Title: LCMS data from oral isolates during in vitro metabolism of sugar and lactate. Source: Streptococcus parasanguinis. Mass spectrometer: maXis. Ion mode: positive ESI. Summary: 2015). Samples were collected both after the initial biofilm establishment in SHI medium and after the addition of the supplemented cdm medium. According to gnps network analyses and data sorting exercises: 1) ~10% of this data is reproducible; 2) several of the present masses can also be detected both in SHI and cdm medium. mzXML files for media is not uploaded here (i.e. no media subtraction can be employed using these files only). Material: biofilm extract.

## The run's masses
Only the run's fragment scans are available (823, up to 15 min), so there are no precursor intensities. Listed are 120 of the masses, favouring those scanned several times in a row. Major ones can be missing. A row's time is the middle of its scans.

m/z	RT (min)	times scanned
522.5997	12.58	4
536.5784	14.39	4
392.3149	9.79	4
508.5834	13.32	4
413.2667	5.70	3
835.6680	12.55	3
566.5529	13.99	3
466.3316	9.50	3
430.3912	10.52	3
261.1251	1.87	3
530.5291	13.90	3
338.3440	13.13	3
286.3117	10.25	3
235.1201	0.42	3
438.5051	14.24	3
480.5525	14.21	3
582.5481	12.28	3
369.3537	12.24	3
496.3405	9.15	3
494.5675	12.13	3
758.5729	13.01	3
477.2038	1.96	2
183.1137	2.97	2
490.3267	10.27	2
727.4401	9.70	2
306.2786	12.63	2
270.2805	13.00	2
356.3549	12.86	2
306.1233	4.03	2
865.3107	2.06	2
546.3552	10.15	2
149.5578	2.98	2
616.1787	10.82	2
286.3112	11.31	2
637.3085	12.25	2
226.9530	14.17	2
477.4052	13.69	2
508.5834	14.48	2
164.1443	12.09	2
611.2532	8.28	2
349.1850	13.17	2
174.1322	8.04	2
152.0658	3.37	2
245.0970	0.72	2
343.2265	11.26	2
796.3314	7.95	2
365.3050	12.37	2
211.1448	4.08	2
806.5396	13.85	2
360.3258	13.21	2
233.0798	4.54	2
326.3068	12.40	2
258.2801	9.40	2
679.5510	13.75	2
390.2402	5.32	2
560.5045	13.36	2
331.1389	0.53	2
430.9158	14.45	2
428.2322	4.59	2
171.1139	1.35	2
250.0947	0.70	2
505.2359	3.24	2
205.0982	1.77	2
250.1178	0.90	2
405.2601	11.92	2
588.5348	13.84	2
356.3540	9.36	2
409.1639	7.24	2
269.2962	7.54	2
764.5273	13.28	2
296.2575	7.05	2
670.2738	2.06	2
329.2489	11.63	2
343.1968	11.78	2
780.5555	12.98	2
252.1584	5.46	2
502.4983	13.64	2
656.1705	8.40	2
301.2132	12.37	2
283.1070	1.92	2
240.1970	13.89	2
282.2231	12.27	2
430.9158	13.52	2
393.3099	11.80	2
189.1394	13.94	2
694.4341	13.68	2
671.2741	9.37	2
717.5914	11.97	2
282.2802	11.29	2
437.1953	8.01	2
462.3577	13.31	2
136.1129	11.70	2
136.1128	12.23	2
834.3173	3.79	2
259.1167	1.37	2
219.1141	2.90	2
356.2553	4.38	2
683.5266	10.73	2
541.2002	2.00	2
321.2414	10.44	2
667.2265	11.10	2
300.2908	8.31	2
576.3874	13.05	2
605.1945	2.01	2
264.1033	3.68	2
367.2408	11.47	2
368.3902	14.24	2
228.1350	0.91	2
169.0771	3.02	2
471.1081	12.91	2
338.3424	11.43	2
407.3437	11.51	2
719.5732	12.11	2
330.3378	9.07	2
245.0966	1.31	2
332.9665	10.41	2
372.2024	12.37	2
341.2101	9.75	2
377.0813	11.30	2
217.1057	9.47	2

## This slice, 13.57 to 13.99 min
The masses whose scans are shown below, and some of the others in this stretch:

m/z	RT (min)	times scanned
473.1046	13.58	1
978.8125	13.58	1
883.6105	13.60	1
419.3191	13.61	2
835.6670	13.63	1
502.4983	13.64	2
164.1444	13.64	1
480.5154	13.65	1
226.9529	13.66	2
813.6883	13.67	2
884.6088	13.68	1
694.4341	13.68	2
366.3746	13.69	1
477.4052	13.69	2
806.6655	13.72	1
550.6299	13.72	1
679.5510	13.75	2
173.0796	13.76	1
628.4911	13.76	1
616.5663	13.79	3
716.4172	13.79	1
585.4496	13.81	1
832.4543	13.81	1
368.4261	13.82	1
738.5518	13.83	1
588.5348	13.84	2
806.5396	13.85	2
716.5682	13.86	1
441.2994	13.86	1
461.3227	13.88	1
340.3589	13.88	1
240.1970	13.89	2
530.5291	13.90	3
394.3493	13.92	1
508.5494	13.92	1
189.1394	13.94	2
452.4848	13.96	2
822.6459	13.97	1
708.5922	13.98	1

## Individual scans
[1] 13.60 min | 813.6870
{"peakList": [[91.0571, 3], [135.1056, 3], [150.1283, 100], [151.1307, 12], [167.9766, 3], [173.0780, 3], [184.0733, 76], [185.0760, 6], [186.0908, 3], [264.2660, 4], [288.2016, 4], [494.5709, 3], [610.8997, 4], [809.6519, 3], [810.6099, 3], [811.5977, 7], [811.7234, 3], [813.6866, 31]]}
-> Probably SM 42:2;O2, C47H93N2O6P, as [M+H]+.
Fragment ions:
  m/z 813.6866 precursor
  m/z 150.1283 C10H16N+

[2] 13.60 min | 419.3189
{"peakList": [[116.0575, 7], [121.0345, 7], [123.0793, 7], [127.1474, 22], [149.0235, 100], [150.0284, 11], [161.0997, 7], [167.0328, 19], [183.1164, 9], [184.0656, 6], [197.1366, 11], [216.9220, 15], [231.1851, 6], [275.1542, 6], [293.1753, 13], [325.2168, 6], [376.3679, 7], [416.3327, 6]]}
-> C26H43O4+; most likely C26H42O4 as [M+H]+. No structure assigned. Likely class: Benzene and substituted derivatives.
Fragment ions:
  m/z 293.1753 C17H25O4+
  m/z 183.1164 C14H15+
  m/z 167.0328 C8H7O4+
  m/z 149.0235 C8H5O3+
  m/z 127.1474 C9H19+
  m/z 123.0793 C8H11O+
Candidates for C26H42O4 [M+H]+, with the chance of each:
  bis(4,6-dimethylheptan-2-yl) benzene-1,2-dicarboxylate, CC(C)CC(C)CC(C)OC(=O)c1ccccc1C(=O)OC(C)CC(C)CC(C)C: 9%
  Di(2,6-dimethyl-4-heptyl) phthalate, CC(C)CC(CC(C)C)OC(=O)c1ccccc1C(=O)OC(CC(C)C)CC(C)C: 4%
  bis(7-methyloctan-2-yl) benzene-1,2-dicarboxylate, CC(C)CCCCC(C)OC(=O)c1ccccc1C(=O)OC(C)CCCCC(C)C: 3%
  other: 84%

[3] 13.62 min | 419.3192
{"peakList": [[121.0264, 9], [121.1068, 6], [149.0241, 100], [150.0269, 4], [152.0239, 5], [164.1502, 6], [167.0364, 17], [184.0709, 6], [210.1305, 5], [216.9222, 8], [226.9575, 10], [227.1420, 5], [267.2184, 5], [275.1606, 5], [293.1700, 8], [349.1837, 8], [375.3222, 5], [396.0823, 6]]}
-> Ion formula probably C26H43O4+. Likely class: Benzene and substituted derivatives.
Fragment ions:
  m/z 375.3222 C25H43O2+ (CO2 lost)
  m/z 275.1606 C17H23O3+
  m/z 227.1420 C16H19O+
  m/z 149.0241 C8H5O3+
  m/z 121.0264 C7H5O2+

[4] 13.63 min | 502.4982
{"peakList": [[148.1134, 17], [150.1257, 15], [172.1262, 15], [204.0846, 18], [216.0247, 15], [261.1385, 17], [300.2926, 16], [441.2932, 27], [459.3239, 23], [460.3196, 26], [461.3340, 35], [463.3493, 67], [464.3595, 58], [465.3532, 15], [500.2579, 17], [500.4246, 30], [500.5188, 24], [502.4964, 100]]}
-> Ion formula probably C32H65NNaO+. This ion alone may not settle the call. Much of the strong signal is not assigned to this ion.

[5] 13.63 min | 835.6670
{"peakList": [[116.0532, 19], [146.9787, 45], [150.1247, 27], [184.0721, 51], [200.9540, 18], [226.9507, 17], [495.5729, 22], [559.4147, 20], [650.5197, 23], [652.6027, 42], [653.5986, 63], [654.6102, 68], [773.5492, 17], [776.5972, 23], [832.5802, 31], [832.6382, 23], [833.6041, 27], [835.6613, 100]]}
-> Probably SM 42:2;O2, C47H93N2O6P, as [M+Na]+. This ion alone may not settle the call.
Fragment ions:
  m/z 835.6613 precursor
  m/z 776.5972 C44H84NNaO6P+ (C3H9N lost)
  m/z 200.9540 C4H3NaO6P+
  m/z 150.1247 C8H17NNa+

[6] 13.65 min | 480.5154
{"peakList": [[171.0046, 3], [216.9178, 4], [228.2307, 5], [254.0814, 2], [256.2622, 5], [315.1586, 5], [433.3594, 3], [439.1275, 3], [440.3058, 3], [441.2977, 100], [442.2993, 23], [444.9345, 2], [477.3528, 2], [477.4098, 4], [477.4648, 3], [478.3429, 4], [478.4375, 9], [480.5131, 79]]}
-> Ion formula probably C32H66NO+. Much of the strong signal is not assigned to this ion.

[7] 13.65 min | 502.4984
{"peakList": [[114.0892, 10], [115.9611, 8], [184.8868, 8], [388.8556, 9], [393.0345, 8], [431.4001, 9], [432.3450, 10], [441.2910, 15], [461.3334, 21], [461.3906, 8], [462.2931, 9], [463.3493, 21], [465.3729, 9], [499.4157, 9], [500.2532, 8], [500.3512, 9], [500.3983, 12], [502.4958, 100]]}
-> Ion formula probably C32H65NNaO+. This ion alone may not settle the call.

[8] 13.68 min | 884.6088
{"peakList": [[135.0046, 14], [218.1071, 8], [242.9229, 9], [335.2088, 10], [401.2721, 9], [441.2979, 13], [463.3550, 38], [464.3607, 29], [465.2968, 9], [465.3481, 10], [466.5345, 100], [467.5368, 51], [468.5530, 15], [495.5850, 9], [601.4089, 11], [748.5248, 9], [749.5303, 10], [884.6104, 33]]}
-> A weak lead: Hex2Cer 34:1;O2, C46H87NO13, [M+Na]+. This ion alone may not settle the call.
Fragment ions:
  m/z 884.6104 precursor
  m/z 601.4089 C29H61O12+
  m/z 466.5345 C32H68N+
  m/z 464.3607 C24H50NO7+
  m/z 135.0046 C5H4NaO3+

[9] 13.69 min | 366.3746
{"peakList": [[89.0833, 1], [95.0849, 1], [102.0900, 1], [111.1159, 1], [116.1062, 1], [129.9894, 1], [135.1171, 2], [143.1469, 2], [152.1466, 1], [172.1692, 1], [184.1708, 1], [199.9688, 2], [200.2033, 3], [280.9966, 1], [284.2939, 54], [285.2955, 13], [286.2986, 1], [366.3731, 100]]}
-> Likely N-cyclohexyloctadecanamide, CCCCCCCCCCCCCCCCCC(=O)NC1CCCCC1 or a close isomer (C24H47NO, [M+H]+).
Fragment ions:
  m/z 366.3731 precursor
  m/z 284.2939 C18H38NO+ (C6H10 lost)

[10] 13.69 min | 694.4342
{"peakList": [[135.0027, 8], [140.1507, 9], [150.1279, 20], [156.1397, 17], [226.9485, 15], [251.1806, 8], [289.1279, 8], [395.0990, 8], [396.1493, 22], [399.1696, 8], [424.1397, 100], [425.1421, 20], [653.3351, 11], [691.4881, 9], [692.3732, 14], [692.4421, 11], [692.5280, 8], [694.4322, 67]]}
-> Low-mass fragments fit 156.1397 C9H18NO+, 150.1279 C10H16N+.

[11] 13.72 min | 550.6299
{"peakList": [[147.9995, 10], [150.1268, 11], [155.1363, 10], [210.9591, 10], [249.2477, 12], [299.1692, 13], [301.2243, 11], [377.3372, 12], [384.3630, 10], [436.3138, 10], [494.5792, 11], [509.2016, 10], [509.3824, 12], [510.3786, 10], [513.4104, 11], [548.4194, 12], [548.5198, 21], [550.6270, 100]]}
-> Ion formula probably C38H80N+.

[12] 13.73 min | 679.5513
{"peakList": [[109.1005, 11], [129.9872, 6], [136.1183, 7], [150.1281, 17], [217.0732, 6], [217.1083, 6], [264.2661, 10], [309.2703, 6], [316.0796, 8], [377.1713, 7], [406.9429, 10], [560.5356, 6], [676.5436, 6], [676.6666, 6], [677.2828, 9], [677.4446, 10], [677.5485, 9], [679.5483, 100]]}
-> Ion formula probably C39H76NaO7+. This ion alone may not settle the call.

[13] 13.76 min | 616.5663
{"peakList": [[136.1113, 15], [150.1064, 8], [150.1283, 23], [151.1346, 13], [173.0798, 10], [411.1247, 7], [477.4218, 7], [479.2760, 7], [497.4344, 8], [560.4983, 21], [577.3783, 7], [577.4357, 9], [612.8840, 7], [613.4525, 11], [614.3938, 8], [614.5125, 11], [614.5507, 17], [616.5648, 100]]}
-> Ion formula probably C38H75NNaO3+. This ion alone may not settle the call.

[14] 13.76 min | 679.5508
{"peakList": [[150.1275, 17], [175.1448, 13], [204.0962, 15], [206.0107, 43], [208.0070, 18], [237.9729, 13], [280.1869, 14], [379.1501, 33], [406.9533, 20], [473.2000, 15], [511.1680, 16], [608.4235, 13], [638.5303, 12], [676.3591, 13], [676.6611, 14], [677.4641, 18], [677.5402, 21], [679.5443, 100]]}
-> Ion formula probably C39H76NaO7+. This ion alone may not settle the call. Much of the strong signal is not assigned to this ion.

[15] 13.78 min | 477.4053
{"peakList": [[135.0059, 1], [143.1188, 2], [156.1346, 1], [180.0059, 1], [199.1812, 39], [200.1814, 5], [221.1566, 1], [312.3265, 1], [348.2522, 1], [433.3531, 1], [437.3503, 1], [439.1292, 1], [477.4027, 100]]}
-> Ion formula probably C27H54N2NaO3+.
Fragment ions:
  m/z 477.4027 precursor
  m/z 199.1812 C11H23N2O+
  m/z 143.1188 C7H15N2O+

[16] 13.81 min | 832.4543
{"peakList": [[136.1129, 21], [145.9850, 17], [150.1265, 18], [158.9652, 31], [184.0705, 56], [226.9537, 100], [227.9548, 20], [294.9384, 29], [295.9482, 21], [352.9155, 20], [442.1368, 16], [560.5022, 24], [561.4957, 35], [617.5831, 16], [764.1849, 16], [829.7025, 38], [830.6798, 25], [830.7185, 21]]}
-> Low-mass fragments fit 136.1129 C9H14N+.

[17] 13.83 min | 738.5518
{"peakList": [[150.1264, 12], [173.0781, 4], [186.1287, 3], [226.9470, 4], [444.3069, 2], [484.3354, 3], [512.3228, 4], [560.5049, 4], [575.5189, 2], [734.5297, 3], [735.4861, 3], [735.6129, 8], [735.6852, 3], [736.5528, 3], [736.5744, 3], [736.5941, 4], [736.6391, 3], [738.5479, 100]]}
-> Ion formula probably C40H78NNaO7P+. This ion alone may not settle the call.

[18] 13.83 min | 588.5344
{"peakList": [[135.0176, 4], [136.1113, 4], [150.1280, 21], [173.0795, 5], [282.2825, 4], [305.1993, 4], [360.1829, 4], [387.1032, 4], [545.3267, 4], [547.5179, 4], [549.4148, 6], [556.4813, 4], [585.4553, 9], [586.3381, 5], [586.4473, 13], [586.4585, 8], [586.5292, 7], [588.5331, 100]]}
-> Ion formula probably C36H71NNaO3+. This ion alone may not settle the call.

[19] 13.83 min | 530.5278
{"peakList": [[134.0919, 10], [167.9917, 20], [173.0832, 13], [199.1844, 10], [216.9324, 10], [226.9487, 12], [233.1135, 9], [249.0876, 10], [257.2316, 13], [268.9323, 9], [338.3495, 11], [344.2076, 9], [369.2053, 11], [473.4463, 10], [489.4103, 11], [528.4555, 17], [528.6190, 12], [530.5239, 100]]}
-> Ion formula probably C34H69NNaO+. This ion alone may not settle the call.

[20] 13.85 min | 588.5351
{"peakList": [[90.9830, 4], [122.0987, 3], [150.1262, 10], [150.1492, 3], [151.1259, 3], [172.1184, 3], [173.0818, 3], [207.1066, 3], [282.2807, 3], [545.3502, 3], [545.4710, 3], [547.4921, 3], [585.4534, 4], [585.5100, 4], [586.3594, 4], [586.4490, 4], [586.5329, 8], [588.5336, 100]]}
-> The ion is C36H71NNaO3+. This ion alone may not settle the call.

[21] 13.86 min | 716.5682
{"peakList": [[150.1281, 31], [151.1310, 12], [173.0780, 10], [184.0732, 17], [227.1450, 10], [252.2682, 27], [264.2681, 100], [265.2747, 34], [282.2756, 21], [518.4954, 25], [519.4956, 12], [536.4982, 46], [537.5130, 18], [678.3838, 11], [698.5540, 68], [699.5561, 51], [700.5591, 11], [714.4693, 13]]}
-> Probably HexCer 34:1;O3, C40H77NO9, as [M+H]+.
Fragment ions:
  m/z 698.5540 C40H76NO8+ (H2O lost)
  m/z 536.4982 C34H66NO3+
  m/z 519.4956 C38H63+
  m/z 518.4954 C34H64NO2+
  m/z 282.2756 C18H36NO+
  m/z 264.2681 C18H34N+
  m/z 252.2682 C17H34N+
  m/z 227.1450 C16H19O+
  m/z 150.1281 C10H16N+

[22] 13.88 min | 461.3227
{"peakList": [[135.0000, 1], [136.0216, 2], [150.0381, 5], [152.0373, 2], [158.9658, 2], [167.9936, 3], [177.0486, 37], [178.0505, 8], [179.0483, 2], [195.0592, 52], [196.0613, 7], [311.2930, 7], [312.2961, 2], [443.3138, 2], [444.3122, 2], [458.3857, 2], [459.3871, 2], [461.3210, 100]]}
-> C27H45N2O2S+; most likely C27H44N2O2S as [M+H]+. No structure assigned. Likely class: Benzothiazoles.
Fragment ions:
  m/z 461.3210 precursor
  m/z 311.2930 C20H39O2+
  m/z 195.0592 C9H11N2OS+
  m/z 177.0486 C9H9N2S+
  m/z 150.0381 C8H8NS+
Candidates for C27H44N2O2S [M+H]+, with the chance of each:
  CCCCCCCCCCCCCCCCCC(=O)OCCNc1nc2ccccc2s1 (in silico): 14%
  other: 86%

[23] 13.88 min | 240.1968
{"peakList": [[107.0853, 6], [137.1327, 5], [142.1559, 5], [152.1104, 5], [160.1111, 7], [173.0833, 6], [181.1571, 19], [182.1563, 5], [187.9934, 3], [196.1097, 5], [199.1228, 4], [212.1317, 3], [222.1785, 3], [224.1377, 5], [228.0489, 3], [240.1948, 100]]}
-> Ion formula probably C14H26NO2+.

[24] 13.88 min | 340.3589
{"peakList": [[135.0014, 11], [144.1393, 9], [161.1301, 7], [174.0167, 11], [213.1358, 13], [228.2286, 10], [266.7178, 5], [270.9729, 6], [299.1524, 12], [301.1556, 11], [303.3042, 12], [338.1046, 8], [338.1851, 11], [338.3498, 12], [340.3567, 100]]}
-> Ion formula probably C22H46NO+. A better scan would help confirm this.

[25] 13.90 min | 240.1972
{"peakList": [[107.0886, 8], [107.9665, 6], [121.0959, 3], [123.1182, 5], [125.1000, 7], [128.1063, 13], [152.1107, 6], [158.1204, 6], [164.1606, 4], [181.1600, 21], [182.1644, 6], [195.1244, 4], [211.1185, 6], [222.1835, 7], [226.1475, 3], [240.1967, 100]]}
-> Ion formula probably C14H26NO2+.

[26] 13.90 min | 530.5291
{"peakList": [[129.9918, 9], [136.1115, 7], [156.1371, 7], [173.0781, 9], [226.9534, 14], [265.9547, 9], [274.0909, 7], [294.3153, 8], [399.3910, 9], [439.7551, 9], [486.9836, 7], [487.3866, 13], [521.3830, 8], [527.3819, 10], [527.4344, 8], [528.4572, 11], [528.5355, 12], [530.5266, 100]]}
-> Ion formula probably C34H69NNaO+. This ion alone may not settle the call.

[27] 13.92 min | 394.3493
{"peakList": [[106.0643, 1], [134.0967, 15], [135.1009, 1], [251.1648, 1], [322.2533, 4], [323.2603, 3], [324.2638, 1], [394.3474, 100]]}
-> Likely DODPA, CC(C)(C)CC(C)(C)c1ccc(Nc2ccc(C(C)(C)CC(C)(C)C)cc2)cc1 (C28H43N, [M+H]+). Likely class: Benzene and substituted derivatives.
Fragment ions:
  m/z 394.3474 precursor
  m/z 322.2533 C23H32N+ (piece *C(C)(C)c1ccc(Nc2ccc(C(C)(C)CC(C)(C)C)cc2)cc1)
  m/z 134.0967 C9H12N+
  m/z 106.0643 C7H8N+
Candidates for C28H43N [M+H]+, with the chance of each:
  DODPA, CC(C)(C)CC(C)(C)c1ccc(Nc2ccc(C(C)(C)CC(C)(C)C)cc2)cc1: 71%
  CCCCCC(C)(C)c1ccc(Nc2ccc(C(C)(C)CCCCC)cc2)cc1: 12%
  CCC(C)(C)C(C)(C)c1ccc(Nc2ccc(C(C)(C)C(C)(C)CC)cc2)cc1: 4%
  other: 13%

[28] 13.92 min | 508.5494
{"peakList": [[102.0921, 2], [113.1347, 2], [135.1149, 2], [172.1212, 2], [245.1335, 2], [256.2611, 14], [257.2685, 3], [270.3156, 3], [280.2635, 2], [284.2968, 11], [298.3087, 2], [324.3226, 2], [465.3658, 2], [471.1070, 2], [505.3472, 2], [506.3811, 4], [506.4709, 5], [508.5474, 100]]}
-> Ion formula probably C34H70NO+. A better scan would help confirm this.

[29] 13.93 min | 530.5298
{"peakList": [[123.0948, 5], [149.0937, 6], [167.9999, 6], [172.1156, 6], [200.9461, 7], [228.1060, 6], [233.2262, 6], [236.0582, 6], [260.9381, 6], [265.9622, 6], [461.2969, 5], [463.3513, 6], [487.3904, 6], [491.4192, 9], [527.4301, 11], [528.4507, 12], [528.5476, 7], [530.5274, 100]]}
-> Ion formula probably C34H69NNaO+. This ion alone may not settle the call.

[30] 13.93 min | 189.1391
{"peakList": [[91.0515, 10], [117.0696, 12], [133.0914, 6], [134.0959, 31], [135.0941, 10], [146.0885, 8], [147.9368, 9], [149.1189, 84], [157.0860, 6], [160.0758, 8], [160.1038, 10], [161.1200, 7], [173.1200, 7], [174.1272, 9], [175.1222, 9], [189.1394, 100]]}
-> C12H17N2+; most likely C12H16N2 as [M+H]+. No structure assigned.
Fragment ions:
  m/z 189.1394 precursor
  m/z 175.1222 C11H15N2+ (CH2 lost)
  m/z 134.0959 C9H12N+ (C3H5N lost)
  m/z 117.0696 C9H9+ (C3H8N2 lost)
Candidates for C12H16N2 [M+H]+, with the chance of each:
  2-(2,3,5,6-tetramethylanilino)acetonitrile, Cc1cc(C)c(C)c(NCC#N)c1C: 5%
  Fenproporex, CC(Cc1ccccc1)NCCC#N: 4%
  Cc1cc2c(n1CC#N)CC(C)(C)C2: 4%
  other: 87%

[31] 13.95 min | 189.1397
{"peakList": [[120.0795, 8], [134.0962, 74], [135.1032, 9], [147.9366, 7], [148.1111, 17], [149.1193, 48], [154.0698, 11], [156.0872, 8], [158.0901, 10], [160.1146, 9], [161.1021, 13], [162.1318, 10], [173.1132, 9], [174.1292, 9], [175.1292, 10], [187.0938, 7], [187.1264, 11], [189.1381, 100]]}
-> The ion is C12H17N2+. A better scan would help confirm this.
Fragment ions:
  m/z 189.1381 precursor
  m/z 148.1111 C10H14N+ (C2H3N lost)
  m/z 134.0962 C9H12N+ (C3H5N lost)
  m/z 120.0795 C8H10N+ (C4H7N lost)

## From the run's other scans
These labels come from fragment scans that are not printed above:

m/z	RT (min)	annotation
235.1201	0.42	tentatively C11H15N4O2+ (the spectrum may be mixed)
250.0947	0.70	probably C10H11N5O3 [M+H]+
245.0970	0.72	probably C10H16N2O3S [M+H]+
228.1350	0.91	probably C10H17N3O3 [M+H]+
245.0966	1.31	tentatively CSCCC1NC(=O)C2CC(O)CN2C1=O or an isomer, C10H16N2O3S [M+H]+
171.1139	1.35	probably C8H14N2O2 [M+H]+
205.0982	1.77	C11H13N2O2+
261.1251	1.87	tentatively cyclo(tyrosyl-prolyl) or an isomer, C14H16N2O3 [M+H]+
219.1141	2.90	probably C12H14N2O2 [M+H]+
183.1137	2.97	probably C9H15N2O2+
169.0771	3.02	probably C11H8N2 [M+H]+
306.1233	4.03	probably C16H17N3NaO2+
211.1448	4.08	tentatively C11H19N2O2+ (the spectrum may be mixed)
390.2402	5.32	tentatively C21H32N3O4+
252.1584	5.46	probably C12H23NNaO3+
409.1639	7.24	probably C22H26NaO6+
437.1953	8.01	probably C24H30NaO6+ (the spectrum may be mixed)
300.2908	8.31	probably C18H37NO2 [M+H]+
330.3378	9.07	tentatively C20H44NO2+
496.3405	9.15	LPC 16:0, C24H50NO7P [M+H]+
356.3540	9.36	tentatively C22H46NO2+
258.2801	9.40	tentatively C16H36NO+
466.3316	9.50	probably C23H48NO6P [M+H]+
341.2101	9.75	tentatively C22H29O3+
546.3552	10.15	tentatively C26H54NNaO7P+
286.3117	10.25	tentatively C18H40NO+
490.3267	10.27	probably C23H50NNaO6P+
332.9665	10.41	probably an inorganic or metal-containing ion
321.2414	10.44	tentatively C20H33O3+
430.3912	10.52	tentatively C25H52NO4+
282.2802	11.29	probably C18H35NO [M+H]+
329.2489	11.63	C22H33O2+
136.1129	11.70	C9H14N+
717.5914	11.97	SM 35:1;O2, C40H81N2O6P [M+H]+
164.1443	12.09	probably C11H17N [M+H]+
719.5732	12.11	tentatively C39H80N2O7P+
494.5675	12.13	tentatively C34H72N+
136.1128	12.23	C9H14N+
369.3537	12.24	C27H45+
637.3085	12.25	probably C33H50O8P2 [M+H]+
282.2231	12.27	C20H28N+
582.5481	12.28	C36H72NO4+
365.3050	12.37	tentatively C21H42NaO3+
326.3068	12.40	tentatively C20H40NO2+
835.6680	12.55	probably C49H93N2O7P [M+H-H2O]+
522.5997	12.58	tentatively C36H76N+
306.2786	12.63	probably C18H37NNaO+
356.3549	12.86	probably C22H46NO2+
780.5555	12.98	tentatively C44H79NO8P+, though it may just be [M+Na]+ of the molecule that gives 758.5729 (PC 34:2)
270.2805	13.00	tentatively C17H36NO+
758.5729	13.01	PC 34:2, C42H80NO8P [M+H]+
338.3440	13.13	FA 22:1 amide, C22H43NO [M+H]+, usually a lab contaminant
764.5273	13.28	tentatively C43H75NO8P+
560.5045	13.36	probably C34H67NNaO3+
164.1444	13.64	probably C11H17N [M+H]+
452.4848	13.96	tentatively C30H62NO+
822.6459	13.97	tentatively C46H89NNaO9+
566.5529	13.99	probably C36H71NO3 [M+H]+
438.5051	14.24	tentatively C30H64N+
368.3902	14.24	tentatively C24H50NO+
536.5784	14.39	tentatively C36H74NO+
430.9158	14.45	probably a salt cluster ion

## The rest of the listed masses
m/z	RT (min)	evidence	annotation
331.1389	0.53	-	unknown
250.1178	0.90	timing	probably [M+Na]+ of the molecule that gives 228.1350 (C10H17N3O3)
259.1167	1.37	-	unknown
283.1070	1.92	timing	probably [M+Na]+ of the molecule that gives 261.1251 (tentatively cyclo(tyrosyl-prolyl) or an isomer)
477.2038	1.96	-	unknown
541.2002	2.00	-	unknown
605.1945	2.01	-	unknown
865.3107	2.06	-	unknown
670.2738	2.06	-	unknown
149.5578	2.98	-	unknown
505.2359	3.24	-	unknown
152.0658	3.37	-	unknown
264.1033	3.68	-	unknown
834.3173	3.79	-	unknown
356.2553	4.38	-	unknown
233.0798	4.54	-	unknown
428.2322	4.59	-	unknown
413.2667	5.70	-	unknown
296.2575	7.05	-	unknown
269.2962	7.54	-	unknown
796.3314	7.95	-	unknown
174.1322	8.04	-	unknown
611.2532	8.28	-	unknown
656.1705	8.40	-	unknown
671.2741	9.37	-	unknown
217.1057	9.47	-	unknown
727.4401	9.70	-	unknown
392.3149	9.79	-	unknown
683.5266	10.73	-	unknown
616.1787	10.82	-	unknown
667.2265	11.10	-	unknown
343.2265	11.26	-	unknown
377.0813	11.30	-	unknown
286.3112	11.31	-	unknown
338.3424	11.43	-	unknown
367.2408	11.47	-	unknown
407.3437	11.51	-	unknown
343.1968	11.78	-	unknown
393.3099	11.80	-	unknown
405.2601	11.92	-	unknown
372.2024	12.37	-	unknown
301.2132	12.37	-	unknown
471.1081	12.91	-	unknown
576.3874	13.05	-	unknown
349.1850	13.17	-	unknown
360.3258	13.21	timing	probably [M+Na]+ of the molecule that gives 338.3440 (FA 22:1 amide), usually a lab contaminant
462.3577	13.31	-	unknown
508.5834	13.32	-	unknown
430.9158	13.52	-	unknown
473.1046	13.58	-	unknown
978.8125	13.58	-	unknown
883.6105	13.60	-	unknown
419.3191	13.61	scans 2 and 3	probably C26H42O4 [M+H]+
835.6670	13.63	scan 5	likely SM 42:2;O2, C47H93N2O6P [M+Na]+
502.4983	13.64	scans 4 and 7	tentatively C32H65NNaO+ (the spectrum may be mixed)
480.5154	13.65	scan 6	tentatively C32H66NO+ (the spectrum may be mixed)
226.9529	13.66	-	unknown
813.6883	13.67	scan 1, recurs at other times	likely SM 42:2;O2, C47H93N2O6P [M+H]+ (perhaps background, or a peak's tail)
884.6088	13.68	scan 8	tentatively Hex2Cer 34:1;O2, C46H87NO13 [M+Na]+
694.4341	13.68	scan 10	unknown
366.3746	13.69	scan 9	likely N-cyclohexyloctadecanamide or an isomer, C24H47NO [M+H]+, usually a lab contaminant
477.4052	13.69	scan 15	tentatively C27H54N2NaO3+
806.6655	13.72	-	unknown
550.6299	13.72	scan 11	tentatively C38H80N+
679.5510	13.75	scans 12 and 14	tentatively C39H76NaO7+
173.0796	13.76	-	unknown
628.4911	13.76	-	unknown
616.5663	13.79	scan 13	tentatively C38H75NNaO3+
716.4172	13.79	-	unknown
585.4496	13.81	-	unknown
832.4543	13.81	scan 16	unknown
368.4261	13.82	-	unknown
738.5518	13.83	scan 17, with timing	tentatively C40H78NNaO7P+, though it may just be [M+Na]+ of the molecule that gives 716.5682 (likely HexCer 34:1;O3)
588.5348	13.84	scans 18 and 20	tentatively C36H71NNaO3+
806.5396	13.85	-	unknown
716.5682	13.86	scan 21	likely HexCer 34:1;O3, C40H77NO9 [M+H]+
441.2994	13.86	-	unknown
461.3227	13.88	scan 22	probably C27H44N2O2S [M+H]+
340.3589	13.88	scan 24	tentatively C22H46NO+
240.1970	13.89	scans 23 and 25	tentatively C14H26NO2+
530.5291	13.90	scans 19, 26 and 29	tentatively C34H69NNaO+
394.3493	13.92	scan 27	likely DODPA, C28H43N [M+H]+, usually a lab contaminant
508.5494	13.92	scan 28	tentatively C34H70NO+
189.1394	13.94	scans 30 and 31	probably C12H16N2 [M+H]+
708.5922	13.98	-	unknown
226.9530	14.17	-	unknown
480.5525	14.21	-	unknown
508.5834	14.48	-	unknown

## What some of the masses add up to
- At 0.91 min, 2 masses probably come from one molecule, C10H17N3O3: 228.1350 [M+H]+ and 250.1178 [M+Na]+.
- At 1.87 min, 2 masses probably come from one molecule, tentatively cyclo(tyrosyl-prolyl) or an isomer (C14H16N2O3): 261.1251 [M+H]+ and 283.1070 [M+Na]+.
- At 13.13 min, 2 masses probably come from one molecule, FA 22:1 amide (C22H43NO), usually a lab contaminant: 338.3440 [M+H]+ and 360.3258 [M+Na]+.